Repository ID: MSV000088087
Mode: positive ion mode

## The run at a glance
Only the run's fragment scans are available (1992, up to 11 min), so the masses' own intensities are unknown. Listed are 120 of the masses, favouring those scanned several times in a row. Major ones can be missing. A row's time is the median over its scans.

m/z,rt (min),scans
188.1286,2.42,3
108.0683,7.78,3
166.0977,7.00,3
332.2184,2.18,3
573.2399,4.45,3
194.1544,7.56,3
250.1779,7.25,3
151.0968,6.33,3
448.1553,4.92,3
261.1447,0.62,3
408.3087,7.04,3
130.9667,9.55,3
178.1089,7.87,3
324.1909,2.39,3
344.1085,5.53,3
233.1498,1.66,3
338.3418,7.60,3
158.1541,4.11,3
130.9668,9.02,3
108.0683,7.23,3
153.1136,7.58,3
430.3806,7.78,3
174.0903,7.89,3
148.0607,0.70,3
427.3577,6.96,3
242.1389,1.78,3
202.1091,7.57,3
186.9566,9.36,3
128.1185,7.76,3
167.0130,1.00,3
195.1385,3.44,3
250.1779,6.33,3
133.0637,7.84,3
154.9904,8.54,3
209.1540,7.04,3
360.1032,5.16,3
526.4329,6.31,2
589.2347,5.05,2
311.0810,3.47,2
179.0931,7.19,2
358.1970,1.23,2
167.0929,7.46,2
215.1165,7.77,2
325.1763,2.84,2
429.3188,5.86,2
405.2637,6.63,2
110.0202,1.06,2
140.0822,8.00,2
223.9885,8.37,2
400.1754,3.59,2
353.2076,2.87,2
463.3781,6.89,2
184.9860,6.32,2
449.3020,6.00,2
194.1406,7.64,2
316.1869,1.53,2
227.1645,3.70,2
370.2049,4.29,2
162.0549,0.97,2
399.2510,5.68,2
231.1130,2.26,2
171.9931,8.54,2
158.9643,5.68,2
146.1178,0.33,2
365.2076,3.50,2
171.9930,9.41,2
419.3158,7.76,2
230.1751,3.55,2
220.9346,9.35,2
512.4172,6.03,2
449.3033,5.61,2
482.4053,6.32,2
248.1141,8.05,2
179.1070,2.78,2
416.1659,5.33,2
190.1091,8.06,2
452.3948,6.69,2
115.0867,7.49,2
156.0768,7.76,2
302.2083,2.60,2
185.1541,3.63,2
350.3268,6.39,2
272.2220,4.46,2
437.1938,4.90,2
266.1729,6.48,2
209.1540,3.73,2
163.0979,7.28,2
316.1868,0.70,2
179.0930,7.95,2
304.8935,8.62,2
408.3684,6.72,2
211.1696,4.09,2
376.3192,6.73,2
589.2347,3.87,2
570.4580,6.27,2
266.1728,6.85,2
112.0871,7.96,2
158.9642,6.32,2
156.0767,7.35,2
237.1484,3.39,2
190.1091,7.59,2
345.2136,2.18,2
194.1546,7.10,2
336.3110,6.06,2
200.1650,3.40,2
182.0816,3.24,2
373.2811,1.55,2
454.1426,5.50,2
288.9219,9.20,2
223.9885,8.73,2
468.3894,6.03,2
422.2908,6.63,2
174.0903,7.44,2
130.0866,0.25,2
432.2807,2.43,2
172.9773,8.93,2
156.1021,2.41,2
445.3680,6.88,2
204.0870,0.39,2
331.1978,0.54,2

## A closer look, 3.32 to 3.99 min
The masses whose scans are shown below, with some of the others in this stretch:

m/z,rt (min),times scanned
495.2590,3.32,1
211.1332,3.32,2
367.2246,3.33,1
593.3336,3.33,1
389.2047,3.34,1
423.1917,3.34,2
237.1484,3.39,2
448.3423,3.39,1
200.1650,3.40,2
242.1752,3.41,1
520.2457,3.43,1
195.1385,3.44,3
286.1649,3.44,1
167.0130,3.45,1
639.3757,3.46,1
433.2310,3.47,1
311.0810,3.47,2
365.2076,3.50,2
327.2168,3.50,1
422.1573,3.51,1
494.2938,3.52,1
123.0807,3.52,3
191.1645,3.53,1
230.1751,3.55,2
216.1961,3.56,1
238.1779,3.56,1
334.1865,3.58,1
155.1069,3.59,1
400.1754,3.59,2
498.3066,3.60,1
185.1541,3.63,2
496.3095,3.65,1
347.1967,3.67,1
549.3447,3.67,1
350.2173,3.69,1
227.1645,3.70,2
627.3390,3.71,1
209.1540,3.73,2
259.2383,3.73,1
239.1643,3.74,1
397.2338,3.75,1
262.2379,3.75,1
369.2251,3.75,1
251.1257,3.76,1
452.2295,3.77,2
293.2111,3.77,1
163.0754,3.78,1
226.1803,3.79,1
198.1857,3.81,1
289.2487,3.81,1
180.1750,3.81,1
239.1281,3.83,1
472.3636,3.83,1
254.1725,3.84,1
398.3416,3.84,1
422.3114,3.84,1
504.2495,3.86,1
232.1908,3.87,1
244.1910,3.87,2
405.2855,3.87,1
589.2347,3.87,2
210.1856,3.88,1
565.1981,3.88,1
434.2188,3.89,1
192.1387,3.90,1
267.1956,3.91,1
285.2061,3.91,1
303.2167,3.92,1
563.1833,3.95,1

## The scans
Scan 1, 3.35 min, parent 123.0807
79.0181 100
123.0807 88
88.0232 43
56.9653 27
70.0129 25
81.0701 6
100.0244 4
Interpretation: Likely formula C8H10O ([M+H]+, ion C8H11O+). Estimated probability 0.99.
Peaks: 79.0181 C5H3O+ (loss of C3H8) | 81.0701 C6H9+ (loss of C2H2O) | 123.0807 precursor

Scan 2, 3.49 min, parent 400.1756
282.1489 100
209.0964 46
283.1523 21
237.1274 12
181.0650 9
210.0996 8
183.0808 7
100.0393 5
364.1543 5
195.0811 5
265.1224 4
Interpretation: Likely formula C22H25NO6 ([M+H]+, ion C22H26NO6+). Estimated probability 0.99. Class: Benzene and substituted derivatives.
Peaks: 100.0393 C4H6NO2+ | 181.0650 C13H9O+ | 183.0808 C13H11O+ | 195.0811 C14H11O+ | 209.0964 C15H13O+ (loss of C7H13NO5) | 237.1274 C17H17O+ (loss of C5H9NO5) | 265.1224 C18H17O2+ (loss of C4H9NO4) | 282.1489 C18H20NO2+ (loss of C4H6O4) | 364.1543 C22H22NO4+ (loss of 2 H2O)

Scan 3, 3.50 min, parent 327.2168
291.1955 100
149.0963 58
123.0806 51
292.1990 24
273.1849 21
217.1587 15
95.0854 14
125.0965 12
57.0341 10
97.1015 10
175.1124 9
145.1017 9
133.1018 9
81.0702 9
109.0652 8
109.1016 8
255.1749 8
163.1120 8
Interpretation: Likely formula C18H30O5 ([M+H]+, ion C18H31O5+). Estimated probability 0.86.
Peaks: 57.0341 C3H5O+ | 81.0702 C6H9+ | 95.0854 C7H11+ | 97.1015 C7H13+ | 109.0652 C7H9O+ | 109.1016 C8H13+ | 123.0806 C8H11O+ | 125.0965 C8H13O+ | 133.1018 C10H13+ (loss of C8H18O5) | 145.1017 C11H13+ | 149.0963 C10H13O+ (loss of C8H18O4) | 163.1120 C11H15O+ (loss of C7H16O4) | 175.1124 C12H15O+ | 217.1587 C15H21O+ | 255.1749 C18H23O+ | 273.1849 C18H25O2+ (loss of 3 H2O) | 291.1955 C18H27O3+ (loss of 2 H2O)

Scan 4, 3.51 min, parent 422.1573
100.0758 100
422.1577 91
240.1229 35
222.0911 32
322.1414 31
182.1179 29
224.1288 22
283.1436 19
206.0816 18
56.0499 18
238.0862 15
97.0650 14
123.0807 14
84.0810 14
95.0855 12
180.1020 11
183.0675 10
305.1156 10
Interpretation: Likely formula C22H25NO6 ([M+Na]+, ion C22H25NNaO6+). Estimated probability 0.92. Class: Benzene and substituted derivatives. Another ion of the same compound would help confirm this.
Peaks: 56.0499 C3H6N+ | 84.0810 C5H10N+ | 95.0855 C7H11+ | 97.0650 C6H9O+ | 100.0758 C5H10NO+ | 123.0807 C8H11O+ | 180.1020 C10H14NO2+ | 182.1179 C10H16NO2+ | 183.0675 C12H9NO+• | 206.0816 C11H12NO3+ | 222.0911 C15H12NO+ | 224.1288 C12H18NO3+ (loss of C10H7NaO3) | 238.0862 C15H12NO2+ (loss of C7H13NaO4) | 240.1229 C12H18NO4+ (loss of C10H7NaO2) | 305.1156 C18H18NaO3+ (loss of C4H7NO3) | 322.1414 C18H21NNaO3+ (loss of C4H4O3) | 422.1577 precursor

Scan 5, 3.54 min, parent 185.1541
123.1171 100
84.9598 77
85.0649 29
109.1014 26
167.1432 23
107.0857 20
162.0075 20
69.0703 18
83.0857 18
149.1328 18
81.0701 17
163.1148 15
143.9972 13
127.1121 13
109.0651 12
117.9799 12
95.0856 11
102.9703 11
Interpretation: Likely formula C11H20O2 ([M+H]+, ion C11H21O2+). Estimated probability 0.94.
Peaks: 69.0703 C5H9+ (loss of C6H12O2) | 81.0701 C6H9+ (loss of C5H12O2) | 83.0857 C6H11+ (loss of C5H10O2) | 85.0649 C5H9O+ (loss of C6H12O) | 95.0856 C7H11+ (loss of C4H10O2) | 107.0857 C8H11+ | 109.1014 C8H13+ (loss of C3H8O2) | 123.1171 C9H15+ (loss of C2H6O2) | 127.1121 C8H15O+ (loss of C3H6O) | 149.1328 C11H17+ (loss of 2 H2O) | 167.1432 C11H19O+ (loss of H2O)
Structure candidates for C11H20O2 [M+H]+, most likely first: 0.10 undecane-2,9-dione, CCC(=O)CCCCCCC(C)=O | 0.04 CCC(=O)C1(C)CC(O)CC1(C)C | 0.86 other

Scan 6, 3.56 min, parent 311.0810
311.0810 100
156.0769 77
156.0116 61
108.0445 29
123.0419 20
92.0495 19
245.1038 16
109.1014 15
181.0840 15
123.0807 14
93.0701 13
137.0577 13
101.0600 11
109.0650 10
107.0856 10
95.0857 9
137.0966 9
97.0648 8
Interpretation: Sulfadimethoxine, COc1cc(NS(=O)(=O)c2ccc(N)cc2)nc(OC)n1 or a close isomer (C12H14N4O4S, [M+H]+). Estimated probability 0.93. Class: Benzene and substituted derivatives.
Peaks: 92.0495 C6H6N+ | 93.0701 C7H9+ | 95.0857 C7H11+ | 97.0648 C6H9O+ | 101.0600 C5H9O2+ | 107.0856 C8H11+ | 108.0445 C6H6NO+ | 109.0650 C7H9O+ | 109.1014 C8H13+ | 123.0807 C8H11O+ (loss of C4H4N4O3S) | 137.0577 C6H7N3O+• | 137.0966 C9H13O+ (loss of C3H2N4O3S) | 156.0116 C6H6NO2S+ (loss of C6H9N3O2) | 156.0769 C6H10N3O2+ (loss of C6H5NO2S) | 181.0840 C8H11N3O2+• | 245.1038 C12H13N4O2+ (loss of H2O2S) | 311.0810 precursor
Structure candidates for C12H14N4O4S [M+H]+, most likely first: 0.36 Sulfadimethoxine, COc1cc(NS(=O)(=O)c2ccc(N)cc2)nc(OC)n1 | 0.11 sulphamoprine, COc1cc(OC)nc(NS(=O)(=O)c2ccc(N)cc2)n1 | 0.09 Sulfadoxine, COc1ncnc(NS(=O)(=O)c2ccc(N)cc2)c1OC | 0.44 other

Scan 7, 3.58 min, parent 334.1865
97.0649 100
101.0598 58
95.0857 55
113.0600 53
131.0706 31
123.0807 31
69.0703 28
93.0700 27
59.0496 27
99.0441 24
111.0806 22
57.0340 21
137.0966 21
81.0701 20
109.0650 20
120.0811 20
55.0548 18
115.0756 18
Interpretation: Likely formula C15H24O7 ([M+NH4]+, ion C15H28NO7+). Estimated probability 0.87.
Peaks: 55.0548 C4H7+ | 57.0340 C3H5O+ | 59.0496 C3H7O+ | 69.0703 C5H9+ | 81.0701 C6H9+ | 93.0700 C7H9+ | 95.0857 C7H11+ | 97.0649 C6H9O+ | 99.0441 C5H7O2+ | 101.0598 C5H9O2+ | 109.0650 C7H9O+ | 111.0806 C7H11O+ | 113.0600 C6H9O2+ | 115.0756 C6H11O2+ | 123.0807 C8H11O+ | 131.0706 C6H11O3+ | 137.0966 C9H13O+ (loss of C6H15NO6)

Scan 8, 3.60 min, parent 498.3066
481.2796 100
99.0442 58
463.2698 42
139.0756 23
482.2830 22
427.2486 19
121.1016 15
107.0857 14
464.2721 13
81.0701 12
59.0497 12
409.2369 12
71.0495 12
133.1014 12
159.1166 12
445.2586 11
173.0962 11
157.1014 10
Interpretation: Likely formula C26H40O8 ([M+NH4]+, ion C26H44NO8+). Estimated probability 0.90.
Peaks: 59.0497 C3H7O+ | 71.0495 C4H7O+ | 81.0701 C6H9+ | 99.0442 C5H7O2+ | 107.0857 C8H11+ | 121.1016 C9H13+ | 133.1014 C10H13+ | 139.0756 C8H11O2+ | 157.1014 C12H13+ | 159.1166 C12H15+ | 173.0962 C12H13O+ | 409.2369 C26H33O4+ | 427.2486 C26H35O5+ | 445.2586 C26H37O6+ (loss of 2 H2O + NH3) | 463.2698 C26H39O7+ (loss of H2O + NH3) | 481.2796 C26H41O8+ (loss of NH3)

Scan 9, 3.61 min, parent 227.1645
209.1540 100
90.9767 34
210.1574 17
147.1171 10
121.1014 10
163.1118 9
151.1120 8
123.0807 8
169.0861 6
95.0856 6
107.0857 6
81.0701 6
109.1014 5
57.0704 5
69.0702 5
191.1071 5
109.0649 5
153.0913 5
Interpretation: Likely formula C13H22O3 ([M+H]+, ion C13H23O3+). Estimated probability 0.98.
Peaks: 57.0704 C4H9+ (loss of C9H14O3) | 69.0702 C5H9+ (loss of C8H14O3) | 81.0701 C6H9+ (loss of C7H14O3) | 95.0856 C7H11+ (loss of C6H12O3) | 107.0857 C8H11+ (loss of C5H12O3) | 109.0649 C7H9O+ (loss of C6H14O2) | 109.1014 C8H13+ (loss of C5H10O3) | 121.1014 C9H13+ (loss of C4H10O3) | 123.0807 C8H11O+ (loss of C5H12O2) | 147.1171 C11H15+ | 151.1120 C10H15O+ (loss of C3H8O2) | 153.0913 C9H13O2+ (loss of C4H10O) | 163.1118 C11H15O+ | 169.0861 C9H13O3+ (loss of C4H10) | 209.1540 C13H21O2+ (loss of H2O)

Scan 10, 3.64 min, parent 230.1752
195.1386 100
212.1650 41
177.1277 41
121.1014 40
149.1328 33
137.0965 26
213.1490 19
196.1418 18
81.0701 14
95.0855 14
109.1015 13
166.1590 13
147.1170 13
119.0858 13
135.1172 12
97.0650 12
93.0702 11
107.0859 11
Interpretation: Composition C12H24NO3+; not identified further. Estimated probability 1.00.
Peaks: 81.0701 C6H9+ (loss of C6H15NO3) | 93.0702 C7H9+ | 95.0855 C7H11+ (loss of C5H13NO3) | 97.0650 C6H9O+ (loss of C6H15NO2) | 107.0859 C8H11+ | 109.1015 C8H13+ (loss of C4H11NO3) | 119.0858 C9H11+ | 121.1014 C9H13+ | 135.1172 C10H15+ | 137.0965 C9H13O+ | 147.1170 C11H15+ | 149.1328 C11H17+ | 166.1590 C11H20N+ (loss of CH2O2 + H2O) | 177.1277 C12H17O+ (loss of 2 H2O + NH3) | 195.1386 C12H19O2+ (loss of H2O + NH3) | 212.1650 C12H22NO2+ (loss of H2O) | 213.1490 C12H21O3+ (loss of NH3)

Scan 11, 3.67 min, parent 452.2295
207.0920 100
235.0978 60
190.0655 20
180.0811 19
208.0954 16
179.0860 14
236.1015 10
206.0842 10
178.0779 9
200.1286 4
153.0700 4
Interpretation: [M+H]+, C24H29N5O4, n1n[nH]nc1-c1ccccc1-c1ccc(CN(C(=O)CCC(C)O)C(C(=O)O)C(C)C)cc1, Valeryl-4-hydroxyvalsartan [level 2] A positional isomer or stereoisomer could give the same spectrum. (Carboxylic acids and derivatives).
Peaks: 153.0700 C12H9+ | 179.0860 C14H11+ | 180.0811 C13H10N+ | 190.0655 C14H8N+ | 200.1286 C10H18NO3+ | 207.0920 C14H11N2+

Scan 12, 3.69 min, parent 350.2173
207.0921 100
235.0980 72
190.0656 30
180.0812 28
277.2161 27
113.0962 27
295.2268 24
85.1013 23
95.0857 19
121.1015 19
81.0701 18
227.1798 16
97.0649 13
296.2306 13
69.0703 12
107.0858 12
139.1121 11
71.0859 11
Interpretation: Ion formula probably C16H32NO7+. The call may need more than this one scan. Much of the strong signal is not assigned to this ion.

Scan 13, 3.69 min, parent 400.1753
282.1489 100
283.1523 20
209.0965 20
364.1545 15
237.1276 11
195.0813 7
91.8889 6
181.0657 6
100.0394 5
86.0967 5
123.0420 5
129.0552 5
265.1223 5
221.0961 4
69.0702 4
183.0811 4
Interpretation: Likely formula C22H25NO6 ([M+H]+, ion C22H26NO6+). Estimated probability 0.97. Class: Benzene and substituted derivatives.
Peaks: 69.0702 C5H9+ | 86.0967 C5H12N+ | 100.0394 C4H6NO2+ | 129.0552 C6H9O3+ | 181.0657 C13H9O+ | 183.0811 C13H11O+ | 195.0813 C14H11O+ | 209.0965 C15H13O+ (loss of C7H13NO5) | 221.0961 C16H13O+ (loss of C6H13NO5) | 237.1276 C17H17O+ (loss of C5H9NO5) | 265.1223 C18H17O2+ (loss of C4H9NO4) | 282.1489 C18H20NO2+ (loss of C4H6O4) | 364.1545 C22H22NO4+ (loss of 2 H2O)

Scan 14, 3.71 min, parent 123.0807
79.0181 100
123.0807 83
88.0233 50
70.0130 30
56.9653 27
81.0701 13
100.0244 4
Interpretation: Composition C8H11O+; not identified further. Possibly formed in the source. Estimated probability 1.00.
Peaks: 79.0181 C5H3O+ (loss of C3H8) | 81.0701 C6H9+ (loss of C2H2O) | 123.0807 precursor

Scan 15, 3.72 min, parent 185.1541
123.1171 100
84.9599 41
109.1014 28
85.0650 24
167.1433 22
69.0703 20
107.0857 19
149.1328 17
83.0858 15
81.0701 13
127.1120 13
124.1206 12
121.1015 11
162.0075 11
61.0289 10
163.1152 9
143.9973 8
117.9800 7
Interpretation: Likely formula C11H20O2 ([M+H]+, ion C11H21O2+). Estimated probability 0.95.
Peaks: 61.0289 C2H5O2+ (loss of C9H16) | 69.0703 C5H9+ (loss of C6H12O2) | 81.0701 C6H9+ (loss of C5H12O2) | 83.0858 C6H11+ (loss of C5H10O2) | 85.0650 C5H9O+ (loss of C6H12O) | 107.0857 C8H11+ | 109.1014 C8H13+ (loss of C3H8O2) | 121.1015 C9H13+ | 123.1171 C9H15+ (loss of C2H6O2) | 127.1120 C8H15O+ (loss of C3H6O) | 149.1328 C11H17+ (loss of 2 H2O) | 167.1433 C11H19O+ (loss of H2O)
Structure candidates for C11H20O2 [M+H]+, most likely first: 0.10 undecane-2,9-dione, CCC(=O)CCCCCCC(C)=O | 0.04 CCC(=O)C1(C)CC(O)CC1(C)C | 0.86 other

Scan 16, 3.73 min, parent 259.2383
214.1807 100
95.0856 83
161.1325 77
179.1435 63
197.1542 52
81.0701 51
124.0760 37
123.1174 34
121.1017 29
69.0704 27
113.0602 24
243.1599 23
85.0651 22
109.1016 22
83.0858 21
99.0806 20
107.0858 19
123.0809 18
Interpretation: Ion formula probably C14H31N2O2+. The call may need more than this one scan. Estimated probability 0.75.
Peaks: 69.0704 C5H9+ (loss of C9H22N2O2) | 81.0701 C6H9+ | 83.0858 C6H11+ (loss of C8H20N2O2) | 85.0651 C5H9O+ (loss of C9H22N2O) | 95.0856 C7H11+ | 99.0806 C6H11O+ (loss of C8H20N2O) | 107.0858 C8H11+ | 109.1016 C8H13+ | 113.0602 C6H9O2+ | 121.1017 C9H13+ | 123.0809 C8H11O+ | 123.1174 C9H15+ | 124.0760 C7H10NO+ | 214.1807 C12H24NO2+ (loss of C2H7N)

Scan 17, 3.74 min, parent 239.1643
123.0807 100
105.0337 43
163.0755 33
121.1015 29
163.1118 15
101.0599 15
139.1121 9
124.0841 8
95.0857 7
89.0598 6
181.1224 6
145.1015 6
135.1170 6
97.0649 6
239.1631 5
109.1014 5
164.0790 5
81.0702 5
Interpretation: Composition C14H23O3+; not identified further. Estimated probability 1.00.
Peaks: 81.0702 C6H9+ (loss of C8H14O3) | 95.0857 C7H11+ (loss of C7H12O3) | 97.0649 C6H9O+ (loss of C8H14O2) | 101.0599 C5H9O2+ (loss of C9H14O) | 105.0337 C7H5O+ | 109.1014 C8H13+ (loss of C6H10O3) | 121.1015 C9H13+ (loss of C5H10O3) | 123.0807 C8H11O+ (loss of C6H12O2) | 135.1170 C10H15+ (loss of C4H8O3) | 139.1121 C9H15O+ (loss of C5H8O2) | 145.1015 C11H13+ | 163.1118 C11H15O+ (loss of C3H8O2) | 181.1224 C11H17O2+ (loss of C3H6O) | 239.1631 precursor

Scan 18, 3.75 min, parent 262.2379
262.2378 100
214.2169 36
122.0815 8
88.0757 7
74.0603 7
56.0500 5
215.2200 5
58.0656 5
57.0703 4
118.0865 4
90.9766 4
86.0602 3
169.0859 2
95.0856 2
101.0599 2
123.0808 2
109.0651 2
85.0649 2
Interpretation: Tentatively N,N-bis(2-hydroxyethyl)decan-1-amine oxide, CCCCCCCCCC[N+]([O-])(CCO)CCO or a related isomer (C14H31NO3, [M+H]+). Estimated probability 0.60.
Peaks: 56.0500 C3H6N+ | 57.0703 C4H9+ | 58.0656 C3H8N+ | 74.0603 C3H8NO+ (loss of C11H24O2) | 85.0649 C5H9O+ | 86.0602 C4H8NO+ | 88.0757 C4H10NO+ (loss of C10H22O2) | 95.0856 C7H11+ | 101.0599 C5H9O2+ | 109.0651 C7H9O+ | 118.0865 C5H12NO2+ (loss of C9H20O) | 122.0815 C4H12NO3+ (loss of C10H20) | 123.0808 C8H11O+ | 214.2169 C13H28NO+ (loss of CH4O2) | 262.2378 precursor

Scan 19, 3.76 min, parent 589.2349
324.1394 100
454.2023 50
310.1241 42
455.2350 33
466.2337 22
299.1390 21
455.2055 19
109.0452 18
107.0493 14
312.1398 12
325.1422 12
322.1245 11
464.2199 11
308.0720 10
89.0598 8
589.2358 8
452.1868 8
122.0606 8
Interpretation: Low-mass fragments fit 122.0606 C7H8NO+, 107.0493 C7H7O+, 89.0598 C4H9O2+.

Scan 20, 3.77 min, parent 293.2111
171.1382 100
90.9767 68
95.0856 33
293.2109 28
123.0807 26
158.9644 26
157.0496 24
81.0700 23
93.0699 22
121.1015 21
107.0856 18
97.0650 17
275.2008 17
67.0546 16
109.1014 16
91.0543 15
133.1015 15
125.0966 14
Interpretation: Composition C18H29O3+; not identified further. Estimated probability 0.99.
Peaks: 67.0546 C5H7+ | 81.0700 C6H9+ | 91.0543 C7H7+ | 93.0699 C7H9+ | 95.0856 C7H11+ (loss of C11H18O3) | 97.0650 C6H9O+ (loss of C12H20O2) | 107.0856 C8H11+ (loss of C10H18O3) | 109.1014 C8H13+ (loss of C10H16O3) | 121.1015 C9H13+ (loss of C9H16O3) | 123.0807 C8H11O+ (loss of C10H18O2) | 125.0966 C8H13O+ (loss of C10H16O2) | 133.1015 C10H13+ (loss of C8H16O3) | 171.1382 C10H19O2+ (loss of C8H10O) | 275.2008 C18H27O2+ (loss of H2O) | 293.2109 precursor

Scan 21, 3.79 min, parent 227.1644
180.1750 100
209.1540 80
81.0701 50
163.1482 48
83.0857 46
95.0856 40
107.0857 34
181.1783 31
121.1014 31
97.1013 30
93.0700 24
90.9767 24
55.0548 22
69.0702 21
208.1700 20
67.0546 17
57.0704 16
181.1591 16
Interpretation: Composition C13H23O3+; not identified further. Estimated probability 1.00.
Peaks: 55.0548 C4H7+ (loss of C9H16O3) | 57.0704 C4H9+ (loss of C9H14O3) | 67.0546 C5H7+ (loss of C8H16O3) | 69.0702 C5H9+ (loss of C8H14O3) | 81.0701 C6H9+ (loss of C7H14O3) | 83.0857 C6H11+ (loss of C7H12O3) | 93.0700 C7H9+ (loss of C6H14O3) | 95.0856 C7H11+ (loss of C6H12O3) | 97.1013 C7H13+ (loss of C6H10O3) | 107.0857 C8H11+ (loss of C5H12O3) | 121.1014 C9H13+ (loss of C4H10O3) | 163.1482 C12H19+ (loss of CH2O2 + H2O) | 181.1591 C12H21O+ (loss of CH2O2) | 209.1540 C13H21O2+ (loss of H2O)

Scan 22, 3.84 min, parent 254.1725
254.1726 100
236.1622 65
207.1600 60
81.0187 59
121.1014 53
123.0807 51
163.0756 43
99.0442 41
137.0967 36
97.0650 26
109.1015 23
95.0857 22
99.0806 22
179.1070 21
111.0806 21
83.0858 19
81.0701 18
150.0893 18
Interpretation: Likely formula C12H25NO3 ([M+Na]+, ion C12H25NNaO3+). Another ion of the same compound would help confirm this. Estimated probability 0.71.
Peaks: 81.0701 C6H9+ | 83.0858 C6H11+ (loss of C6H14NNaO3) | 95.0857 C7H11+ | 97.0650 C6H9O+ | 99.0442 C5H7O2+ | 99.0806 C6H11O+ (loss of C6H14NNaO2) | 109.1015 C8H13+ | 111.0806 C7H11O+ | 121.1014 C9H13+ | 123.0807 C8H11O+ | 137.0967 C9H13O+ | 150.0893 C7H13NNaO+ (loss of C5H12O2) | 236.1622 C12H23NNaO2+ (loss of H2O) | 254.1726 precursor

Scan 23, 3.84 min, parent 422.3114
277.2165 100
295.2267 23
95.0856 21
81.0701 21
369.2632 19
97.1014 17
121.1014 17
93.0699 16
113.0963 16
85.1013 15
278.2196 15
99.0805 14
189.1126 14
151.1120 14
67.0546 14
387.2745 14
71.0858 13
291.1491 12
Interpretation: Likely formula C21H40O7 ([M+NH4]+, ion C21H44NO7+). Estimated probability 0.95. Class: Fatty Acyls.
Peaks: 67.0546 C5H7+ | 71.0858 C5H11+ | 81.0701 C6H9+ | 85.1013 C6H13+ | 93.0699 C7H9+ | 95.0856 C7H11+ | 97.1014 C7H13+ | 99.0805 C6H11O+ | 113.0963 C7H13O+ | 121.1014 C9H13+ | 151.1120 C10H15O+ | 189.1126 C9H17O4+ | 277.2165 C18H29O2+ | 295.2267 C18H31O3+ | 369.2632 C21H37O5+ (loss of 2 H2O + NH3) | 387.2745 C21H39O6+ (loss of H2O + NH3)

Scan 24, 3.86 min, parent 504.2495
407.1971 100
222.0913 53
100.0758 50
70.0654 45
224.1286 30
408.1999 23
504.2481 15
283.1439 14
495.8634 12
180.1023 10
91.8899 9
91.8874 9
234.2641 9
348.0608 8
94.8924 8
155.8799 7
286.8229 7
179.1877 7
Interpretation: Likely formula C29H33N3O5 ([M+H]+, ion C29H34N3O5+). Estimated probability 0.95.
Peaks: 70.0654 C4H8N+ | 100.0758 C5H10NO+ | 180.1023 C10H14NO2+ | 222.0913 C15H12NO+ | 224.1286 C12H18NO3+ | 283.1439 C17H19N2O2+ | 407.1971 C24H27N2O4+ (loss of C5H7NO) | 504.2481 precursor
Structure candidates for C29H33N3O5 [M+H]+, most likely first: 0.09 COc1ccccc1OCCNCC(COc1cccc2[nH]c3ccccc3c12)OC(=O)C1CCCN1 (in silico) | 0.08 COc1ccccc1OCCN(CC(O)COc1cccc2[nH]c3ccccc3c12)C(=O)C1CCCN1 (in silico) | 0.83 other

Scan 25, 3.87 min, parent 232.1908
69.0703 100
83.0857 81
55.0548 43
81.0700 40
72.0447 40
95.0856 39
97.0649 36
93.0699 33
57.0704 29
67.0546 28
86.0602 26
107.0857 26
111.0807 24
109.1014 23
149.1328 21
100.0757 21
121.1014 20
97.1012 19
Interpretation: Comes out with scan 22, and together they fit one molecule, C12H25NO3, as [M+Na]+ there and [M+H]+ here. So this ion is probably C12H26NO3+.
Peaks: 55.0548 C4H7+ (loss of C8H19NO3) | 57.0704 C4H9+ (loss of C8H17NO3) | 67.0546 C5H7+ | 69.0703 C5H9+ (loss of C7H17NO3) | 72.0447 C3H6NO+ (loss of C9H20O2) | 81.0700 C6H9+ | 83.0857 C6H11+ (loss of C6H15NO3) | 86.0602 C4H8NO+ (loss of C8H18O2) | 93.0699 C7H9+ | 95.0856 C7H11+ | 97.0649 C6H9O+ | 97.1012 C7H13+ (loss of C5H13NO3) | 100.0757 C5H10NO+ (loss of C7H16O2) | 107.0857 C8H11+ | 109.1014 C8H13+ | 111.0807 C7H11O+ | 121.1014 C9H13+ | 149.1328 C11H17+

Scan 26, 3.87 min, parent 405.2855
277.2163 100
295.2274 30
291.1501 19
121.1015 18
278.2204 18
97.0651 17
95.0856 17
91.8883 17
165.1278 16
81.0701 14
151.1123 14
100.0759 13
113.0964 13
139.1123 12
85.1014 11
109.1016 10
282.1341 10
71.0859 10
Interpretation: Appears at about the same time as scan 23, and the two masses fit one molecule, C21H40O7, as [M+NH4]+ there and [M+H]+ here. The ion is then C21H41O7+.
Peaks: 71.0859 C5H11+ | 81.0701 C6H9+ | 85.1014 C6H13+ | 95.0856 C7H11+ | 97.0651 C6H9O+ | 109.1016 C8H13+ | 113.0964 C7H13O+ | 121.1015 C9H13+ | 139.1123 C9H15O+ | 151.1123 C10H15O+ | 165.1278 C11H17O+ | 277.2163 C18H29O2+ | 295.2274 C18H31O3+

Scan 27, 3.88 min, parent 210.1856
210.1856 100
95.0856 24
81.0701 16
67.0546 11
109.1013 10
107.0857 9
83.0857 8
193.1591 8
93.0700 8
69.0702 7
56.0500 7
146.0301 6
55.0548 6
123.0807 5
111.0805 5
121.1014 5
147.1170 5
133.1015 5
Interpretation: Composition C13H24NO+; not identified further. Estimated probability 0.99.
Peaks: 55.0548 C4H7+ (loss of C9H17NO) | 56.0500 C3H6N+ (loss of C10H18O) | 67.0546 C5H7+ (loss of C8H17NO) | 69.0702 C5H9+ (loss of C8H15NO) | 81.0701 C6H9+ (loss of C7H15NO) | 83.0857 C6H11+ (loss of C7H13NO) | 93.0700 C7H9+ (loss of C6H15NO) | 95.0856 C7H11+ (loss of C6H13NO) | 107.0857 C8H11+ (loss of C5H13NO) | 109.1013 C8H13+ (loss of C5H11NO) | 111.0805 C7H11O+ (loss of C6H13N) | 121.1014 C9H13+ (loss of C4H11NO) | 123.0807 C8H11O+ (loss of C5H13N) | 133.1015 C10H13+ | 147.1170 C11H15+ | 193.1591 C13H21O+ (loss of NH3) | 210.1856 precursor

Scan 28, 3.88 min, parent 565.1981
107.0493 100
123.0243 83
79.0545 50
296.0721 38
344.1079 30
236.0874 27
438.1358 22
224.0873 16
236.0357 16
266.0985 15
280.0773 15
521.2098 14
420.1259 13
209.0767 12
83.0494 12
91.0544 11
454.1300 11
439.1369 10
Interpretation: Precursor loses CO2 to 521.2098. Low-mass fragments fit 107.0493 C7H7O+, 91.0544 C7H7+, 83.0494 C5H7O+, 79.0545 C6H7+.

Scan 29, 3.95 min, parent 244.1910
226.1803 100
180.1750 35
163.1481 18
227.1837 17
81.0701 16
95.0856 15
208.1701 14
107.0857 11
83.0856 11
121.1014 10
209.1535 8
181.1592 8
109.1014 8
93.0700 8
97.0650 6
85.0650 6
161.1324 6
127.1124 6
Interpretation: Composition C13H26NO3+; not identified further. Estimated probability 1.00. Class: Fatty Acyls.
Peaks: 81.0701 C6H9+ (loss of C7H17NO3) | 83.0856 C6H11+ (loss of C7H15NO3) | 85.0650 C5H9O+ (loss of C8H17NO2) | 93.0700 C7H9+ | 95.0856 C7H11+ (loss of C6H15NO3) | 97.0650 C6H9O+ (loss of C7H17NO2) | 107.0857 C8H11+ | 109.1014 C8H13+ (loss of C5H13NO3) | 121.1014 C9H13+ | 127.1124 C8H15O+ (loss of C5H11NO2) | 161.1324 C12H17+ | 163.1481 C12H19+ | 180.1750 C12H22N+ (loss of CH2O2 + H2O) | 181.1592 C12H21O+ (loss of CH5NO2) | 208.1701 C13H22NO+ (loss of 2 H2O) | 209.1535 C13H21O2+ (loss of H2O + NH3) | 226.1803 C13H24NO2+ (loss of H2O)

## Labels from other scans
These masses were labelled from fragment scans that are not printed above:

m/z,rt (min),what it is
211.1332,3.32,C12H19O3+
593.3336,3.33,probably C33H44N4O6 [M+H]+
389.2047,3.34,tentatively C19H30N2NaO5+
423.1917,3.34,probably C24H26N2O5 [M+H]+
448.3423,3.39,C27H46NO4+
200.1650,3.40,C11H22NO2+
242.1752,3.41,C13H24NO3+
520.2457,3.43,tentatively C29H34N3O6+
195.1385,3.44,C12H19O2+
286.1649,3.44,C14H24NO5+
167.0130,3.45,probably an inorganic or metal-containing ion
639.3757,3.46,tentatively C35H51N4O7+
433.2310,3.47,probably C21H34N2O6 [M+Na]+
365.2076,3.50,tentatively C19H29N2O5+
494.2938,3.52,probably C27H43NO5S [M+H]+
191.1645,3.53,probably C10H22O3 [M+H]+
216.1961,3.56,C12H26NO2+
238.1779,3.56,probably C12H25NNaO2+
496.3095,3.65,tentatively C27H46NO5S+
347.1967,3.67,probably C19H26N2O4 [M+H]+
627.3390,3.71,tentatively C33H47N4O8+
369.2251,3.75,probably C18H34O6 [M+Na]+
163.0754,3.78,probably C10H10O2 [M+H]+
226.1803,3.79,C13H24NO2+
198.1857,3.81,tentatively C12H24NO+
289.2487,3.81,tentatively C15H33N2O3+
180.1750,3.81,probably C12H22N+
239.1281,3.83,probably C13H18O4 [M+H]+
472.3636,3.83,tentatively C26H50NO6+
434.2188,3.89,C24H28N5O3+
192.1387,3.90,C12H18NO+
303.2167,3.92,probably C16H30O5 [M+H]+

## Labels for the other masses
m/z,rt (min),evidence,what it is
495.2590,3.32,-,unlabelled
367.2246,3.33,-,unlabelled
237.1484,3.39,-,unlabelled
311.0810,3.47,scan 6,"Sulfadimethoxine or an isomer, C12H14N4O4S [M+H]+, often an added standard"
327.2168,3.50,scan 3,probably C18H30O5 [M+H]+
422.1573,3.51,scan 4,probably C22H25NO6 [M+Na]+
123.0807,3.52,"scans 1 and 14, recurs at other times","probably C8H10O [M+H]+ (perhaps background, or a peak's tail)"
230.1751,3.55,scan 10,C12H24NO3+
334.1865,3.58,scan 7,probably C15H24O7 [M+NH4]+
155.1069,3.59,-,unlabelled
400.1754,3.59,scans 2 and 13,probably C22H25NO6 [M+H]+
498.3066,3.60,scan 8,probably C26H40O8 [M+NH4]+
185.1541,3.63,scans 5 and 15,probably C11H20O2 [M+H]+
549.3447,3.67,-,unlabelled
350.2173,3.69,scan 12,tentatively C16H32NO7+ (the spectrum may be mixed)
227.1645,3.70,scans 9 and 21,probably C13H22O3 [M+H]+
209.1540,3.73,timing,probably [M+H-H2O]+ of the molecule that gives 227.1645 (C13H22O3)
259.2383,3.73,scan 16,tentatively C14H31N2O2+
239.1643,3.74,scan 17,C14H23O3+
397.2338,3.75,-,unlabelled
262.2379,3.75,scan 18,"tentatively N,N-bis(2-hydroxyethyl)decan-1-amine oxide or an isomer, C14H31NO3 [M+H]+, usually a lab contaminant"
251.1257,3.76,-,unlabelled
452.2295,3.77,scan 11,"putatively Valeryl-4-hydroxyvalsartan, C24H29N5O4 [M+H]+"
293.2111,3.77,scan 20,C18H29O3+
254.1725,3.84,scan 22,probably C12H25NO3 [M+Na]+
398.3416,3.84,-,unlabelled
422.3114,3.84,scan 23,probably C21H40O7 [M+NH4]+
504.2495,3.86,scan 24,probably C29H33N3O5 [M+H]+
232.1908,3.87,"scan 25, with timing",probably [M+H]+ of the molecule that gives 254.1725 (C12H25NO3)
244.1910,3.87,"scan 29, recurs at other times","C13H26NO3+ (perhaps background, or a peak's tail)"
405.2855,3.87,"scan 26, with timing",probably [M+H]+ of the molecule that gives 422.3114 (C21H40O7)
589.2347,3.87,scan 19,unlabelled
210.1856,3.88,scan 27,C13H24NO+
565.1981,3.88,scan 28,unlabelled
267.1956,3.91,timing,probably [M+H-2H2O]+ of the molecule that gives 303.2167 (C16H30O5)
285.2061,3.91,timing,probably [M+H-H2O]+ of the molecule that gives 303.2167 (C16H30O5)
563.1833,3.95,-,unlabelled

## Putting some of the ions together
- At 3.70 min, 2 masses probably come from one molecule, C13H22O3: 227.1645 [M+H]+ and 209.1540 [M+H-H2O]+.
- At 3.84 min, 2 masses probably come from one molecule, C12H25NO3: 254.1725 [M+Na]+ and 232.1908 [M+H]+.
- At 3.84 min, 2 masses probably come from one molecule, C21H40O7: 422.3114 [M+NH4]+ and 405.2855 [M+H]+.
- At 3.92 min, 3 masses probably come from one molecule, C16H30O5: 303.2167 [M+H]+, 285.2061 [M+H-H2O]+ and 267.1956 [M+H-2H2O]+.